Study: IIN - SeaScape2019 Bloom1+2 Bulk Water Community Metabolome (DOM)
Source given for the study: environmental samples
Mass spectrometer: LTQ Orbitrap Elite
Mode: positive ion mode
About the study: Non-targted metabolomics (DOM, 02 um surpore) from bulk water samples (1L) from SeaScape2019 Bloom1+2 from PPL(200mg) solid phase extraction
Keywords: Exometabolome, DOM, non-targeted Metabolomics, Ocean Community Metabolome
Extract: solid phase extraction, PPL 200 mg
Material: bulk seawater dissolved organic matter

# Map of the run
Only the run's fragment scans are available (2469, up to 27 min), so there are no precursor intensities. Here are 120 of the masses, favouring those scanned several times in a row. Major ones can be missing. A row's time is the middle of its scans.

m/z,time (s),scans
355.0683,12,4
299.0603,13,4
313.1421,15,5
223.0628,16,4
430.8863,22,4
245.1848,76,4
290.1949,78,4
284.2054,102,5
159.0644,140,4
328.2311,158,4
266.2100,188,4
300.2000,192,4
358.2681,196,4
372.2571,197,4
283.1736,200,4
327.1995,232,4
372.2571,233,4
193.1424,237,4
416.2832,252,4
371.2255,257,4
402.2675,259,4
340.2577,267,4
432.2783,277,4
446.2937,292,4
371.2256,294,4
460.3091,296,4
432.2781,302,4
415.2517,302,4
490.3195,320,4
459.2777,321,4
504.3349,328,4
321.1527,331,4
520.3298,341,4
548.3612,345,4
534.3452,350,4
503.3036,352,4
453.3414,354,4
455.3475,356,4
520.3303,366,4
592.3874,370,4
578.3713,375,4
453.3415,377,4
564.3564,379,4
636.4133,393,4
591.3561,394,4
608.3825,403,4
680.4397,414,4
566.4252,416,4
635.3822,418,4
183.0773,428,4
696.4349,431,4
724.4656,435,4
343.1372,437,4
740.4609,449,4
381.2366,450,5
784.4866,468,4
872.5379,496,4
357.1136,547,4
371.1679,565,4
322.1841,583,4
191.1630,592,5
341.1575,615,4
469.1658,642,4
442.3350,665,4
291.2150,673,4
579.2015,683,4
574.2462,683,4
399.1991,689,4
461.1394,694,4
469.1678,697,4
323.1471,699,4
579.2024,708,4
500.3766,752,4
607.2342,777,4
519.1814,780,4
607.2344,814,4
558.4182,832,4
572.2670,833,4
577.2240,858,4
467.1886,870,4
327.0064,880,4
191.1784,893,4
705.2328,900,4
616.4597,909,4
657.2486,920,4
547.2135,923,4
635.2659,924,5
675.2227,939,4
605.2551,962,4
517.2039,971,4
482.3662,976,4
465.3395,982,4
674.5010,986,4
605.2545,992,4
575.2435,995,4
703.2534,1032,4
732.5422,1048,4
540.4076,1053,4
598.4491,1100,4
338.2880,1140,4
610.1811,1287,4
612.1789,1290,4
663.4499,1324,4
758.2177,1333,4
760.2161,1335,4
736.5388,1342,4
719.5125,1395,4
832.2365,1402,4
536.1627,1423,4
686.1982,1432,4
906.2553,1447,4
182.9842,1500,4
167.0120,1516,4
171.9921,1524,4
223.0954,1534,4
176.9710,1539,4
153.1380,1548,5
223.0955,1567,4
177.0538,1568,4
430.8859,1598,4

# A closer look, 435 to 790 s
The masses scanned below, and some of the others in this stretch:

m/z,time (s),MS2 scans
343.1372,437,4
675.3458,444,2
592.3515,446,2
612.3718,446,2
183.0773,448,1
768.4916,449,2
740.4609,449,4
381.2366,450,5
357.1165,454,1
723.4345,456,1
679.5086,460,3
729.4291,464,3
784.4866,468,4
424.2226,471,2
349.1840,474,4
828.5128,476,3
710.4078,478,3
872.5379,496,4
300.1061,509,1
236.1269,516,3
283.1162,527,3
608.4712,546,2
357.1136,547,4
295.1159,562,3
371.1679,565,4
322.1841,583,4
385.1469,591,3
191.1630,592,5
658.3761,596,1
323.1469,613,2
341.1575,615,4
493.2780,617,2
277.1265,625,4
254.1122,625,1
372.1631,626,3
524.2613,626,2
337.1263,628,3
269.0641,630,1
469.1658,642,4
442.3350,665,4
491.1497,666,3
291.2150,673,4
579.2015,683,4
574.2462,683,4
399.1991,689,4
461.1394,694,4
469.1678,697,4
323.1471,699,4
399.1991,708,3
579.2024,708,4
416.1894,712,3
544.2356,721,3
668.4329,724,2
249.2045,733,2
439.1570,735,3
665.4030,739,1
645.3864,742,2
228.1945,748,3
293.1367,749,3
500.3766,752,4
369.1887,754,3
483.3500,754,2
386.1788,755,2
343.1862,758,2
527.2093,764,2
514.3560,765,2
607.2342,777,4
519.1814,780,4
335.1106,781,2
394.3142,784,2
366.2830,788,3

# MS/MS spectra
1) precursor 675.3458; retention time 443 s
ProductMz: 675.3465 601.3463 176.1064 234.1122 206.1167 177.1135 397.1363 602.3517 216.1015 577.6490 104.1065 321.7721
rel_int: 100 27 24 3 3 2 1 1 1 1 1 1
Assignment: Losses from the precursor: C2H2O3 to 601.3463. Tentative formulas, best first: C35H51N2O11+, score 0.17. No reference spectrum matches.

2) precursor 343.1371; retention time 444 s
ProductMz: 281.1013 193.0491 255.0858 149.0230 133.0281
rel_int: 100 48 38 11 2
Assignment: C16H23O8+; most likely C16H22O8 as [M+H]+. No structure assigned. Confidence 1.00.
Chance of each structure for C16H22O8 [M+H]+:
  bis[2-(2-hydroxyethoxy)ethyl] benzene-1,3-dicarboxylate, O=C(OCCOCCO)c1cccc(C(=O)OCCOCCO)c1: 0.11
  bis[2-(2-hydroxyethoxy)ethyl] benzene-1,4-dicarboxylate, O=C(OCCOCCO)c1ccc(C(=O)OCCOCCO)cc1: 0.10
  other: 0.79
Peak formulas, by exact mass:
  281.1013 C14H17O6+ (C2H6O2 lost)
  255.0858 C12H15O6+ (C4H8O2 lost)
  193.0491 C10H9O4+ (C6H14O4 lost)
  149.0230 C8H5O3+ (C8H18O5 lost)

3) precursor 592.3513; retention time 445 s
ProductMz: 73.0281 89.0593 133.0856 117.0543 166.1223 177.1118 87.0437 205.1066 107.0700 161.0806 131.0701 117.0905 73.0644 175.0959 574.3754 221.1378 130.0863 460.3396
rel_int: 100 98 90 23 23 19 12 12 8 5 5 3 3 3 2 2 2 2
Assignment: Composition C25H54NO14+; not identified further. Confidence 0.98. Likely class: Carboxylic acids and derivatives.
Peak formulas, by exact mass:
  205.1066 C9H17O5+
  177.1118 C8H17O4+
  166.1223 C10H16NO+
  161.0806 C7H13O4+
  133.0856 C6H13O3+
  131.0701 C6H11O3+
  117.0543 C5H9O3+
  107.0700 C4H11O3+
  89.0593 C4H9O2+
  87.0437 C4H7O2+
  73.0281 C3H5O2+

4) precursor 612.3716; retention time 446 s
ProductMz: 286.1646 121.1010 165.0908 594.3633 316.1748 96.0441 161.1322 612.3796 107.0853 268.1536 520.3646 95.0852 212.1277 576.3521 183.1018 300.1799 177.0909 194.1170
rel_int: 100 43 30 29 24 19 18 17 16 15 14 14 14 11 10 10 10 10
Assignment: Composition C32H54NO10+; not identified further. Confidence 0.98.
Peak formulas, by exact mass:
  594.3633 C32H52NO9+ (H2O lost)
  576.3521 C32H50NO8+ (2 H2O lost)
  316.1748 C15H26NO6+
  300.1799 C15H26NO5+
  286.1646 C14H24NO5+
  268.1536 C14H22NO4+
  212.1277 C11H18NO3+
  194.1170 C11H16NO2+
  183.1018 C10H15O3+
  177.0909 C11H13O2+
  165.0908 C10H13O2+
  161.1322 C12H17+
  121.1010 C9H13+
  107.0853 C8H11+
  96.0441 C5H6NO+
  95.0852 C7H11+

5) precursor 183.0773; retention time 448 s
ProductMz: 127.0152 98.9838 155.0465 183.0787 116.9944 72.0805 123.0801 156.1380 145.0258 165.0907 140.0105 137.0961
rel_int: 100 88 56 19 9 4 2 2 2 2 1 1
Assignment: Best structure, with high confidence: Triethyl phosphate, CCOP(=O)(OCC)OCC (C6H15O4P, [M+H]+). Confidence 0.97.
Chance of each structure for C6H15O4P [M+H]+:
  Triethyl phosphate, CCOP(=O)(OCC)OCC: 0.97
  other: 0.03
Peak formulas, by exact mass:
  183.0787 C6H16O4P+ (precursor)
  155.0465 C4H12O4P+ (C2H4 lost)
  127.0152 C2H8O4P+ (C4H8 lost)
  98.9838 H4O4P+ (C6H12 lost)

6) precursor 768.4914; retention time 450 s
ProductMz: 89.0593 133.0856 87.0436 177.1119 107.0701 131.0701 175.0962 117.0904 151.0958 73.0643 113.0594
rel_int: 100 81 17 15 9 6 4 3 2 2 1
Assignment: C34H74NO17+; most likely C34H70O17 as [M+NH4]+. No structure assigned. Confidence 0.90.
Chance of each structure for C34H70O17 [M+NH4]+:
  CCC(CO)(COCCOCCOCCOCCOCCOCCOCCO)COCCOCCOCCOCCOCCOCCOCCO (in silico): 0.07
  CCC(COCCOCCOCCOCCO)(COCCOCCOCCOCCOCCO)COCCOCCOCCOCCOCCO (in silico): 0.04
  other: 0.89
Peak formulas, by exact mass:
  177.1119 C8H17O4+
  175.0962 C8H15O4+
  133.0856 C6H13O3+
  131.0701 C6H11O3+
  107.0701 C4H11O3+
  89.0593 C4H9O2+
  87.0436 C4H7O2+

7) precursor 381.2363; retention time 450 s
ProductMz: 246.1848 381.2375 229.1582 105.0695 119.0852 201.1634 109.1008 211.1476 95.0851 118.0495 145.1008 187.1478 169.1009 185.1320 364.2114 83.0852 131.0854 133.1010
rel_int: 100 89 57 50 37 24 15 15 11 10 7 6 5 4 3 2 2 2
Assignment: Ion C20H33N2O5+; neutral C20H32N2O5, RDBE 6; structure open.
Peak formulas, by exact mass:
  381.2375 C20H33N2O5+ (precursor)
  246.1848 C16H24NO+ (C4H9NO4 lost)
  229.1582 C16H21O+ (C4H12N2O4 lost)
  201.1634 C15H21+ (C5H12N2O5 lost)
  187.1478 C14H19+ (C6H14N2O5 lost)
  169.1009 C13H13+
  145.1008 C11H13+
  119.0852 C9H11+
  118.0495 C4H8NO3+
  109.1008 C8H13+
  105.0695 C8H9+
  95.0851 C7H11+

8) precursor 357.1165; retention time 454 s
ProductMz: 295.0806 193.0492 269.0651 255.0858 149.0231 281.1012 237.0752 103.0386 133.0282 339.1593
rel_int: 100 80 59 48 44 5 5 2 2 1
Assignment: C16H21O9+; most likely C16H20O9 as [M+H]+. No structure assigned. Confidence 0.98.
Peak formulas, by exact mass:
  295.0806 C14H15O7+ (C2H6O2 lost)
  281.1012 C14H17O6+ (C2H4O3 lost)
  269.0651 C12H13O7+ (C4H8O2 lost)
  255.0858 C12H15O6+ (C4H6O3 lost)
  237.0752 C12H13O5+ (C4H8O4 lost)
  193.0492 C10H9O4+ (C6H12O5 lost)
  149.0231 C8H5O3+

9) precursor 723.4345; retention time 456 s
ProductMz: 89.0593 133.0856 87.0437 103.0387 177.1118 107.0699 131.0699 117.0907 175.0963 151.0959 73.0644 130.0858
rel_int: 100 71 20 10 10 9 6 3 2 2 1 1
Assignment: Best structure, with high confidence: HO-PEG16-OH, OCCOCCOCCOCCOCCOCCOCCOCCOCCOCCOCCOCCOCCOCCOCCOCCO (C32H66O17, [M+H]+). Confidence 0.95.
Chance of each structure for C32H66O17 [M+H]+:
  HO-PEG16-OH, OCCOCCOCCOCCOCCOCCOCCOCCOCCOCCOCCOCCOCCOCCOCCOCCO: 0.95
  other: 0.05
Peak formulas, by exact mass:
  177.1118 C8H17O4+
  133.0856 C6H13O3+
  131.0699 C6H11O3+
  107.0699 C4H11O3+
  103.0387 C4H7O3+
  89.0593 C4H9O2+
  87.0437 C4H7O2+

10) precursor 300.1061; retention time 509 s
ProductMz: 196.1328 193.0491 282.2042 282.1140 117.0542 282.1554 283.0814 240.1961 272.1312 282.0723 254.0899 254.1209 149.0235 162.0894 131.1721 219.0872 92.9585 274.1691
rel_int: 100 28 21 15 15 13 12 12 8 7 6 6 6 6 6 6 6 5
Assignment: Tentative composition C13H18NO7+. Confidence 0.62.
Peak formulas, by exact mass:
  283.0814 C13H15O7+ (NH3 lost)
  193.0491 C10H9O4+ (C3H9NO3 lost)
  149.0235 C8H5O3+ (C5H13NO4 lost)
  117.0542 C5H9O3+ (C8H9NO4 lost)

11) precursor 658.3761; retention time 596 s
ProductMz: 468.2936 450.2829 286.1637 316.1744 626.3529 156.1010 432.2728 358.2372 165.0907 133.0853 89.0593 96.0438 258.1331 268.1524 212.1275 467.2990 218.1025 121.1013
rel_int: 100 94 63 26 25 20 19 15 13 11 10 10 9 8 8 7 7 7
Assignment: Losses from the precursor: CH4O to 626.3529. Tentative formulas, best first: C33H56NO12+, score 0.65. Assuming C33H56NO12+: assigned ions: 626.3529 C32H52NO11+, 468.2936 C25H42NO7+, 467.2990 C26H43O7+, 450.2829 C25H40NO6+, 432.2728 C25H38NO5+, 358.2372 C22H32NO3+, 316.1744 C15H26NO6+, 286.1637 C14H24NO5+, 268.1524 C14H22NO4+, 258.1331 C12H20NO5+, 218.1025 C9H16NO5+, 212.1275 C11H18NO3+, 165.0907 C10H13O2+, 156.1010 C8H14NO2+, 133.0853 C6H13O3+, 121.1013 C9H13+, 89.0593 C4H9O2+. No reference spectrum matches.

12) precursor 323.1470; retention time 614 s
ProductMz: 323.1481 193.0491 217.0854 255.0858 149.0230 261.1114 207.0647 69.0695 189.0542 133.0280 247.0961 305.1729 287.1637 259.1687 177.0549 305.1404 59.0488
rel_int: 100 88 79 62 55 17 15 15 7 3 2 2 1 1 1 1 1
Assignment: Composition C17H23O6+; not identified further. Confidence 0.94.
Peak formulas, by exact mass:
  323.1481 C17H23O6+ (precursor)
  261.1114 C15H17O4+ (C2H6O2 lost)
  255.0858 C12H15O6+ (C5H8 lost)
  217.0854 C13H13O3+ (C4H10O3 lost)
  207.0647 C11H11O4+ (C6H12O2 lost)
  193.0491 C10H9O4+ (C7H14O2 lost)
  189.0542 C11H9O3+ (C6H14O3 lost)
  149.0230 C8H5O3+ (C9H18O3 lost)
  69.0695 C5H9+

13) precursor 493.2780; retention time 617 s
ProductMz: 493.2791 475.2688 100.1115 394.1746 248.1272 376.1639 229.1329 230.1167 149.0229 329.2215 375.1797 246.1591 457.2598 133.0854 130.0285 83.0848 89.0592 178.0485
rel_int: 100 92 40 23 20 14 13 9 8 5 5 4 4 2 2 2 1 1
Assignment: C28H37N4O4+; most likely C28H36N4O4 as [M+H]+. No structure assigned. Confidence 0.94.
Chance of each structure for C28H36N4O4 [M+H]+:
  O=C1NCCCCCCNC(=O)c2cccc(c2)C(=O)NCCCCCCNC(=O)c2cccc1c2: 0.22
  O=C1NCCCCCCNC(=O)c2ccc(cc2)C(=O)NCCCCCCNC(=O)c2ccc1cc2: 0.06
  other: 0.72
Peak formulas, by exact mass:
  493.2791 C28H37N4O4+ (precursor)
  475.2688 C28H35N4O3+ (H2O lost)
  394.1746 C22H24N3O4+ (C6H13N lost)
  376.1639 C22H22N3O3+ (C6H15NO lost)
  375.1797 C22H23N4O2+ (C6H14O2 lost)
  329.2215 C20H29N2O2+ (C8H8N2O2 lost)
  248.1272 C14H18NO3+
  246.1591 C14H20N3O+
  230.1167 C14H16NO2+
  229.1329 C14H17N2O+
  149.0229 C8H5O3+
  100.1115 C6H14N+

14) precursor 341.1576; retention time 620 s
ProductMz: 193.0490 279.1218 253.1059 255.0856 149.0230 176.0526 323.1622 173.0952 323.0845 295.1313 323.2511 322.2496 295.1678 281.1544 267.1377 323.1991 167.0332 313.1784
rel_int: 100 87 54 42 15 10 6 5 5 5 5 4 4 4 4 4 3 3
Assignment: C17H25O7+; most likely C17H24O7 as [M+H]+. No structure assigned. Confidence 0.94.
Peak formulas, by exact mass:
  279.1218 C15H19O5+ (C2H6O2 lost)
  255.0856 C12H15O6+ (C5H10O lost)
  253.1059 C13H17O5+ (C4H8O2 lost)
  193.0490 C10H9O4+ (C7H16O3 lost)
  173.0952 C12H13O+ (C5H12O6 lost)
  149.0230 C8H5O3+ (C9H20O4 lost)

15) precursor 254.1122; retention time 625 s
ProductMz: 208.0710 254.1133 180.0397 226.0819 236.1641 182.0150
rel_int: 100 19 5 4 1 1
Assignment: C11H16N3O4+; most likely C11H15N3O4 as [M+H]+. No structure assigned. Confidence 0.75.
Chance of each structure for C11H15N3O4 [M+H]+:
  diethyl 2-[(1H-pyrazol-5-ylamino)methylidene]propanedioate, CCOC(=O)C(=CNc1ccn[nH]1)C(=O)OCC: 0.06
  diethyl 2,6-diaminopyridine-3,5-dicarboxylate, CCOC(=O)c1cc(C(=O)OCC)c(N)nc1N: 0.05
  other: 0.89
Peak formulas, by exact mass:
  254.1133 C11H16N3O4+ (precursor)
  226.0819 C9H12N3O4+ (C2H4 lost)
  208.0710 C9H10N3O3+ (C2H6O lost)
  180.0397 C7H6N3O3+ (C4H10O lost)

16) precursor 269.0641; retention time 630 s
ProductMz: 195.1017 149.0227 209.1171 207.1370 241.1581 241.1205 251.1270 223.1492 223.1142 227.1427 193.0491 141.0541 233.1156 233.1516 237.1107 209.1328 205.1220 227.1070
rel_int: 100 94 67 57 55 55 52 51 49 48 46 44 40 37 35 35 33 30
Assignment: C12H13O7+; most likely C12H12O7 as [M+H]+. No structure assigned.

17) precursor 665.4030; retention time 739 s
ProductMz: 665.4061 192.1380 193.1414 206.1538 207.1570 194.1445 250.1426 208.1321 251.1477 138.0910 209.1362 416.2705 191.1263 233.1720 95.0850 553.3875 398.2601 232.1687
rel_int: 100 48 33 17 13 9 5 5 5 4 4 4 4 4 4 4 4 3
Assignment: Fragments with one fitting formula: 138.0910 C8H12NO+, 95.0850 C7H11+. No confident formula. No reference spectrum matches.

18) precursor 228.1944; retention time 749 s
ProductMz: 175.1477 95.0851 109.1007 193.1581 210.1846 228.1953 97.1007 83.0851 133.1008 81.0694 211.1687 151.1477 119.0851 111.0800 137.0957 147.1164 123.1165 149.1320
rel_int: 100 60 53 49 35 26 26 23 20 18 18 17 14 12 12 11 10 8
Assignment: Composition C13H26NO2+; not identified further. Confidence 1.00.
Peak formulas, by exact mass:
  228.1953 C13H26NO2+ (precursor)
  211.1687 C13H23O2+ (NH3 lost)
  210.1846 C13H24NO+ (H2O lost)
  193.1581 C13H21O+ (H2O + NH3 lost)
  175.1477 C13H19+ (2 H2O + NH3 lost)
  151.1477 C11H19+ (C2H7NO2 lost)
  149.1320 C11H17+
  147.1164 C11H15+
  133.1008 C10H13+
  123.1165 C9H15+ (C4H11NO2 lost)
  119.0851 C9H11+
  111.0800 C7H11O+ (C6H15NO lost)
  109.1007 C8H13+ (C5H13NO2 lost)
  97.1007 C7H13+ (C6H13NO2 lost)
  95.0851 C7H11+ (C6H15NO2 lost)
  83.0851 C6H11+ (C7H15NO2 lost)
  81.0694 C6H9+ (C7H17NO2 lost)

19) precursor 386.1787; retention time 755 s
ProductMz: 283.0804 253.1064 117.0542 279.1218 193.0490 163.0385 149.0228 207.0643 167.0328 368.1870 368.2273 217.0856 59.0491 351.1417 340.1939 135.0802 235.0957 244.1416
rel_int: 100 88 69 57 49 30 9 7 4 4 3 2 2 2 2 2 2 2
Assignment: C18H28NO8+; most likely C18H24O8 as [M+NH4]+. No structure assigned. Confidence 0.97.
Peak formulas, by exact mass:
  283.0804 C13H15O7+ (C5H13NO lost)
  279.1218 C15H19O5+ (C3H9NO3 lost)
  253.1064 C13H17O5+ (C5H11NO3 lost)
  207.0643 C11H11O4+ (C7H17NO4 lost)
  193.0490 C10H9O4+ (C8H19NO4 lost)
  167.0328 C8H7O4+
  163.0385 C9H7O3+
  149.0228 C8H5O3+
  117.0542 C5H9O3+

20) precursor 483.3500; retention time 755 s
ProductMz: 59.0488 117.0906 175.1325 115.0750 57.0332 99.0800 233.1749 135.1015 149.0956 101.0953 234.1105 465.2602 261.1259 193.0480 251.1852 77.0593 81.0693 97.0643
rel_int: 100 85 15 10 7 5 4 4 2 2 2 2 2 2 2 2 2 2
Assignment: Putatively PPG (8) (C24H50O9, [M+H]+): CC(O)COC(C)COC(C)COC(C)COC(C)COC(C)COC(C)COC(C)CO.
Peak formulas, by exact mass:
  251.1852 C12H27O5+
  233.1749 C12H25O4+
  175.1325 C9H19O3+
  117.0906 C6H13O2+
  115.0750 C6H11O2+
  101.0953 C6H13O+
  99.0800 C6H11O+
  59.0488 C3H7O+
  57.0332 C3H5O+

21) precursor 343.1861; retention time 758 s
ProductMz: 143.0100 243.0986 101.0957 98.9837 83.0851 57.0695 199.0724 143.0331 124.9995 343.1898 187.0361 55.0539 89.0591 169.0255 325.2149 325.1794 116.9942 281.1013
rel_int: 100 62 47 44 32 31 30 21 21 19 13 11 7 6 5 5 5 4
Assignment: C14H32O7P+; most likely C14H31O7P as [M+H]+. No structure assigned. Confidence 0.96.
Peak formulas, by exact mass:
  343.1898 C14H32O7P+ (precursor)
  243.0986 C8H20O6P+ (C6H12O lost)
  199.0724 C6H16O5P+ (C8H16O2 lost)
  187.0361 C4H12O6P+ (C10H20O lost)
  169.0255 C4H10O5P+ (C10H22O2 lost)
  143.0331 C6H7O4+
  143.0100 C2H8O5P+
  124.9995 C2H6O4P+
  101.0957 C6H13O+
  98.9837 H4O4P+
  89.0591 C4H9O2+
  83.0851 C6H11+
  57.0695 C4H9+
  55.0539 C4H7+

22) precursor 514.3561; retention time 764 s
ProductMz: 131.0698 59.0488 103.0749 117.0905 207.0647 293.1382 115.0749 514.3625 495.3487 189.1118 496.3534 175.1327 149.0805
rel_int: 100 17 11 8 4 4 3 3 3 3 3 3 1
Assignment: C24H52NO10+; most likely C24H48O10 as [M+NH4]+. No structure assigned. Confidence 0.97.
Chance of each structure for C24H48O10 [M+NH4]+:
  CC(O)COC(C)COC(C)COC(C)COC(C)COC(C)COC(C)COC(C)C(=O)O (in silico): 0.16
  CC(O)COC(C)COC(C)COC(C)C(=O)OC(C)COC(C)COC(C)COC(C)CO: 0.08
  CC(O)COC(C)COC(C)COC(C)COC(C)COC(C)COC(C)COCCC(=O)O: 0.04
  other: 0.72
Peak formulas, by exact mass:
  514.3625 C24H52NO10+ (precursor)
  207.0647 C11H11O4+
  131.0698 C6H11O3+
  117.0905 C6H13O2+
  103.0749 C5H11O2+
  59.0488 C3H7O+

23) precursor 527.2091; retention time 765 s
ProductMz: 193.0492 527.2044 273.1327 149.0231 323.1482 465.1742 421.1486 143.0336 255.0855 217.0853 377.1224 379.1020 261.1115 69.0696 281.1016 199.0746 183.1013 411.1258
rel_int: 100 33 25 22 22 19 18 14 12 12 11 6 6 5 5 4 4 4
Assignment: Tentative composition C25H35O12+. Confidence 0.69.
Peak formulas, by exact mass:
  527.2044 C25H35O12+ (precursor)
  465.1742 C23H29O10+ (C2H6O2 lost)
  421.1486 C21H25O9+ (C4H10O3 lost)
  411.1258 C19H23O10+ (C6H12O2 lost)
  379.1020 C18H19O9+ (C7H16O3 lost)
  377.1224 C19H21O8+ (C6H14O4 lost)
  323.1482 C17H23O6+
  281.1016 C14H17O6+
  273.1327 C13H21O6+
  261.1115 C15H17O4+
  255.0855 C12H15O6+
  217.0853 C13H13O3+
  199.0746 C13H11O2+
  193.0492 C10H9O4+
  183.1013 C10H15O3+
  149.0231 C8H5O3+
  143.0336 C6H7O4+
  69.0696 C5H9+

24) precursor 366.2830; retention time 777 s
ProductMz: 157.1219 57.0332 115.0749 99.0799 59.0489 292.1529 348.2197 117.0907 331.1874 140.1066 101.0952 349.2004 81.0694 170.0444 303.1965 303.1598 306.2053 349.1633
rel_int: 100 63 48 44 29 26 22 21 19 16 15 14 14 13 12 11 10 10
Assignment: C18H40NO6+; most likely C18H36O6 as [M+NH4]+. No structure assigned. Confidence 0.96.
Chance of each structure for C18H36O6 [M+NH4]+:
  C=CCOCC(C)OCC(C)OCC(C)OCC(C)OCC(C)O: 0.31
  C=CCOC(C)COC(C)COC(C)COC(C)COC(C)CO: 0.15
  other: 0.54
Peak formulas, by exact mass:
  157.1219 C9H17O2+
  117.0907 C6H13O2+
  115.0749 C6H11O2+
  101.0952 C6H13O+
  99.0799 C6H11O+
  81.0694 C6H9+
  59.0489 C3H7O+
  57.0332 C3H5O+

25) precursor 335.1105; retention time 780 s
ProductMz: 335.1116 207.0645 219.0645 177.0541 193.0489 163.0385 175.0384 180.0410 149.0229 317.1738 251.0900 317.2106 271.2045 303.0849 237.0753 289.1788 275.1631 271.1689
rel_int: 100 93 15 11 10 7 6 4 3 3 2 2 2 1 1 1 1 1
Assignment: Composition C17H19O7+; not identified further. Confidence 0.99.
Peak formulas, by exact mass:
  335.1116 C17H19O7+ (precursor)
  219.0645 C12H11O4+ (C5H8O3 lost)
  207.0645 C11H11O4+ (C6H8O3 lost)
  193.0489 C10H9O4+ (C7H10O3 lost)
  177.0541 C10H9O3+ (C7H10O4 lost)
  175.0384 C10H7O3+ (C7H12O4 lost)
  163.0385 C9H7O3+ (C8H12O4 lost)

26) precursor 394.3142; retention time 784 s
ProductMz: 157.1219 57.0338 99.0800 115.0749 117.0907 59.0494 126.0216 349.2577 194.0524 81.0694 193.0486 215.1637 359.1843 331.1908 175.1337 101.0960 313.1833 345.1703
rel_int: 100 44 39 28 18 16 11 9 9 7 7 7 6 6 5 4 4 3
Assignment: C20H44NO6+; most likely C20H40O6 as [M+NH4]+. No structure assigned. Confidence 0.93.
Chance of each structure for C20H40O6 [M+NH4]+:
  C=CCOCC(C)OCC(C)OCC(C)OCC(C)OCC(C)OCC (in silico): 0.08
  C=CCOC(C)COC(C)COC(C)COC(C)COC(C)COCC (in silico): 0.04
  other: 0.88
Peak formulas, by exact mass:
  349.2577 C18H37O6+ (C2H7N lost)
  215.1637 C12H23O3+
  157.1219 C9H17O2+
  117.0907 C6H13O2+
  115.0749 C6H11O2+
  101.0960 C6H13O+
  99.0800 C6H11O+
  81.0694 C6H9+
  59.0494 C3H7O+
  57.0338 C3H5O+

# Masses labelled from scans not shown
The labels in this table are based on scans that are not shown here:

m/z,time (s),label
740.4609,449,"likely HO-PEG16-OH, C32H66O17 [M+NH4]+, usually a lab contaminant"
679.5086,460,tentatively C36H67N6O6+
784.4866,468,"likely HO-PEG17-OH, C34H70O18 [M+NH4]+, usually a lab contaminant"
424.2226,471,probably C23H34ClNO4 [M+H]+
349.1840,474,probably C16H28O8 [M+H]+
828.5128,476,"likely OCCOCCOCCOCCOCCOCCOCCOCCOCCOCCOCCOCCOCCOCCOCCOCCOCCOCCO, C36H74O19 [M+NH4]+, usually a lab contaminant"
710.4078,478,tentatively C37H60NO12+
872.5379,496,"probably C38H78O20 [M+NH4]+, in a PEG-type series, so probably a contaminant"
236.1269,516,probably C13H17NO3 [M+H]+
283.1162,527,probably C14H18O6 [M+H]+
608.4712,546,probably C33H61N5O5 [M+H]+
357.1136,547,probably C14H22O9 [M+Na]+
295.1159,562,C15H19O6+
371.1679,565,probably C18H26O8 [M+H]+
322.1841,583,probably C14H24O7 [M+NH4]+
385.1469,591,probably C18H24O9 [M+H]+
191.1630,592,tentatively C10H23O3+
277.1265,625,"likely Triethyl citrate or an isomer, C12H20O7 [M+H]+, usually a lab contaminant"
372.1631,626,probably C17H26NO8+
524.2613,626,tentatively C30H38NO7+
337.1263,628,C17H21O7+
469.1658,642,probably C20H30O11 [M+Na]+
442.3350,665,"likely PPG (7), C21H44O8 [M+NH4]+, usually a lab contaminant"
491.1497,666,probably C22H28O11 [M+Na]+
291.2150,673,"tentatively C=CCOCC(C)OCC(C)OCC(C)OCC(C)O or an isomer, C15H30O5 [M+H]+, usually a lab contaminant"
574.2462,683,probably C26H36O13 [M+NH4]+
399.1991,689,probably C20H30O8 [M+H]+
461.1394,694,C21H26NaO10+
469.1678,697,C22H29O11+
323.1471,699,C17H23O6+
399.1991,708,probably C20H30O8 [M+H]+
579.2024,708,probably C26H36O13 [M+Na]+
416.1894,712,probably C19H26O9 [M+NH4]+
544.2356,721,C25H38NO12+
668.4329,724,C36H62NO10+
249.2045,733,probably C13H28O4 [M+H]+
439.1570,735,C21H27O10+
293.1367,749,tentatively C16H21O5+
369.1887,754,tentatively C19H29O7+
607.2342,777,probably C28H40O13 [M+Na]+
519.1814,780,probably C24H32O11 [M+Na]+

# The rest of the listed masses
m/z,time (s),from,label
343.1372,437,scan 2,probably C16H22O8 [M+H]+
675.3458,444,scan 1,no label
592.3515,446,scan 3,"C25H54NO14+, in a PEG-type series, so probably a contaminant"
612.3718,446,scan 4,C32H54NO10+
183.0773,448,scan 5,"Triethyl phosphate, C6H15O4P [M+H]+, usually a lab contaminant"
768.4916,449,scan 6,"probably C34H70O17 [M+NH4]+, in a PEG-type series, so probably a contaminant"
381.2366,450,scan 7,C20H33N2O5+
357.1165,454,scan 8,probably C16H20O9 [M+H]+
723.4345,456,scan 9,"HO-PEG16-OH, C32H66O17 [M+H]+, usually a lab contaminant"
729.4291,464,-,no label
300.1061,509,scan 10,tentatively C13H18NO7+
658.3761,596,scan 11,no label
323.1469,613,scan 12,C17H23O6+
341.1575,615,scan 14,probably C17H24O7 [M+H]+
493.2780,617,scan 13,probably C28H36N4O4 [M+H]+
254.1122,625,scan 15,probably C11H15N3O4 [M+H]+
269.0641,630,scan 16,probably C12H12O7 [M+H]+
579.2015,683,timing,probably [M+Na]+ of the molecule that gives 574.2462 (C26H36O13)
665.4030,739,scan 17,no label
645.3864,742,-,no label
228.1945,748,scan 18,C13H26NO2+
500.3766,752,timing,"probably [M+NH4]+ of the molecule that gives 483.3500 (putatively PPG (8)), usually a lab contaminant"
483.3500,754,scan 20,"putatively PPG (8), C24H50O9 [M+H]+, usually a lab contaminant"
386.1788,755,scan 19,probably C18H24O8 [M+NH4]+
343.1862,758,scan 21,probably C14H31O7P [M+H]+
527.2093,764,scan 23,tentatively C25H35O12+
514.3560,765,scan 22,probably C24H48O10 [M+NH4]+
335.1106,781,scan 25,C17H19O7+
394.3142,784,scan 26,probably C20H40O6 [M+NH4]+
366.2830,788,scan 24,probably C18H36O6 [M+NH4]+

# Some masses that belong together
- At 683 s, 2 masses probably come from one molecule, C26H36O13: 574.2462 [M+NH4]+ and 579.2015 [M+Na]+.
- At 754 s, 2 masses probably come from one molecule, putatively PPG (8) (C24H50O9), usually a lab contaminant: 483.3500 [M+H]+ and 500.3766 [M+NH4]+.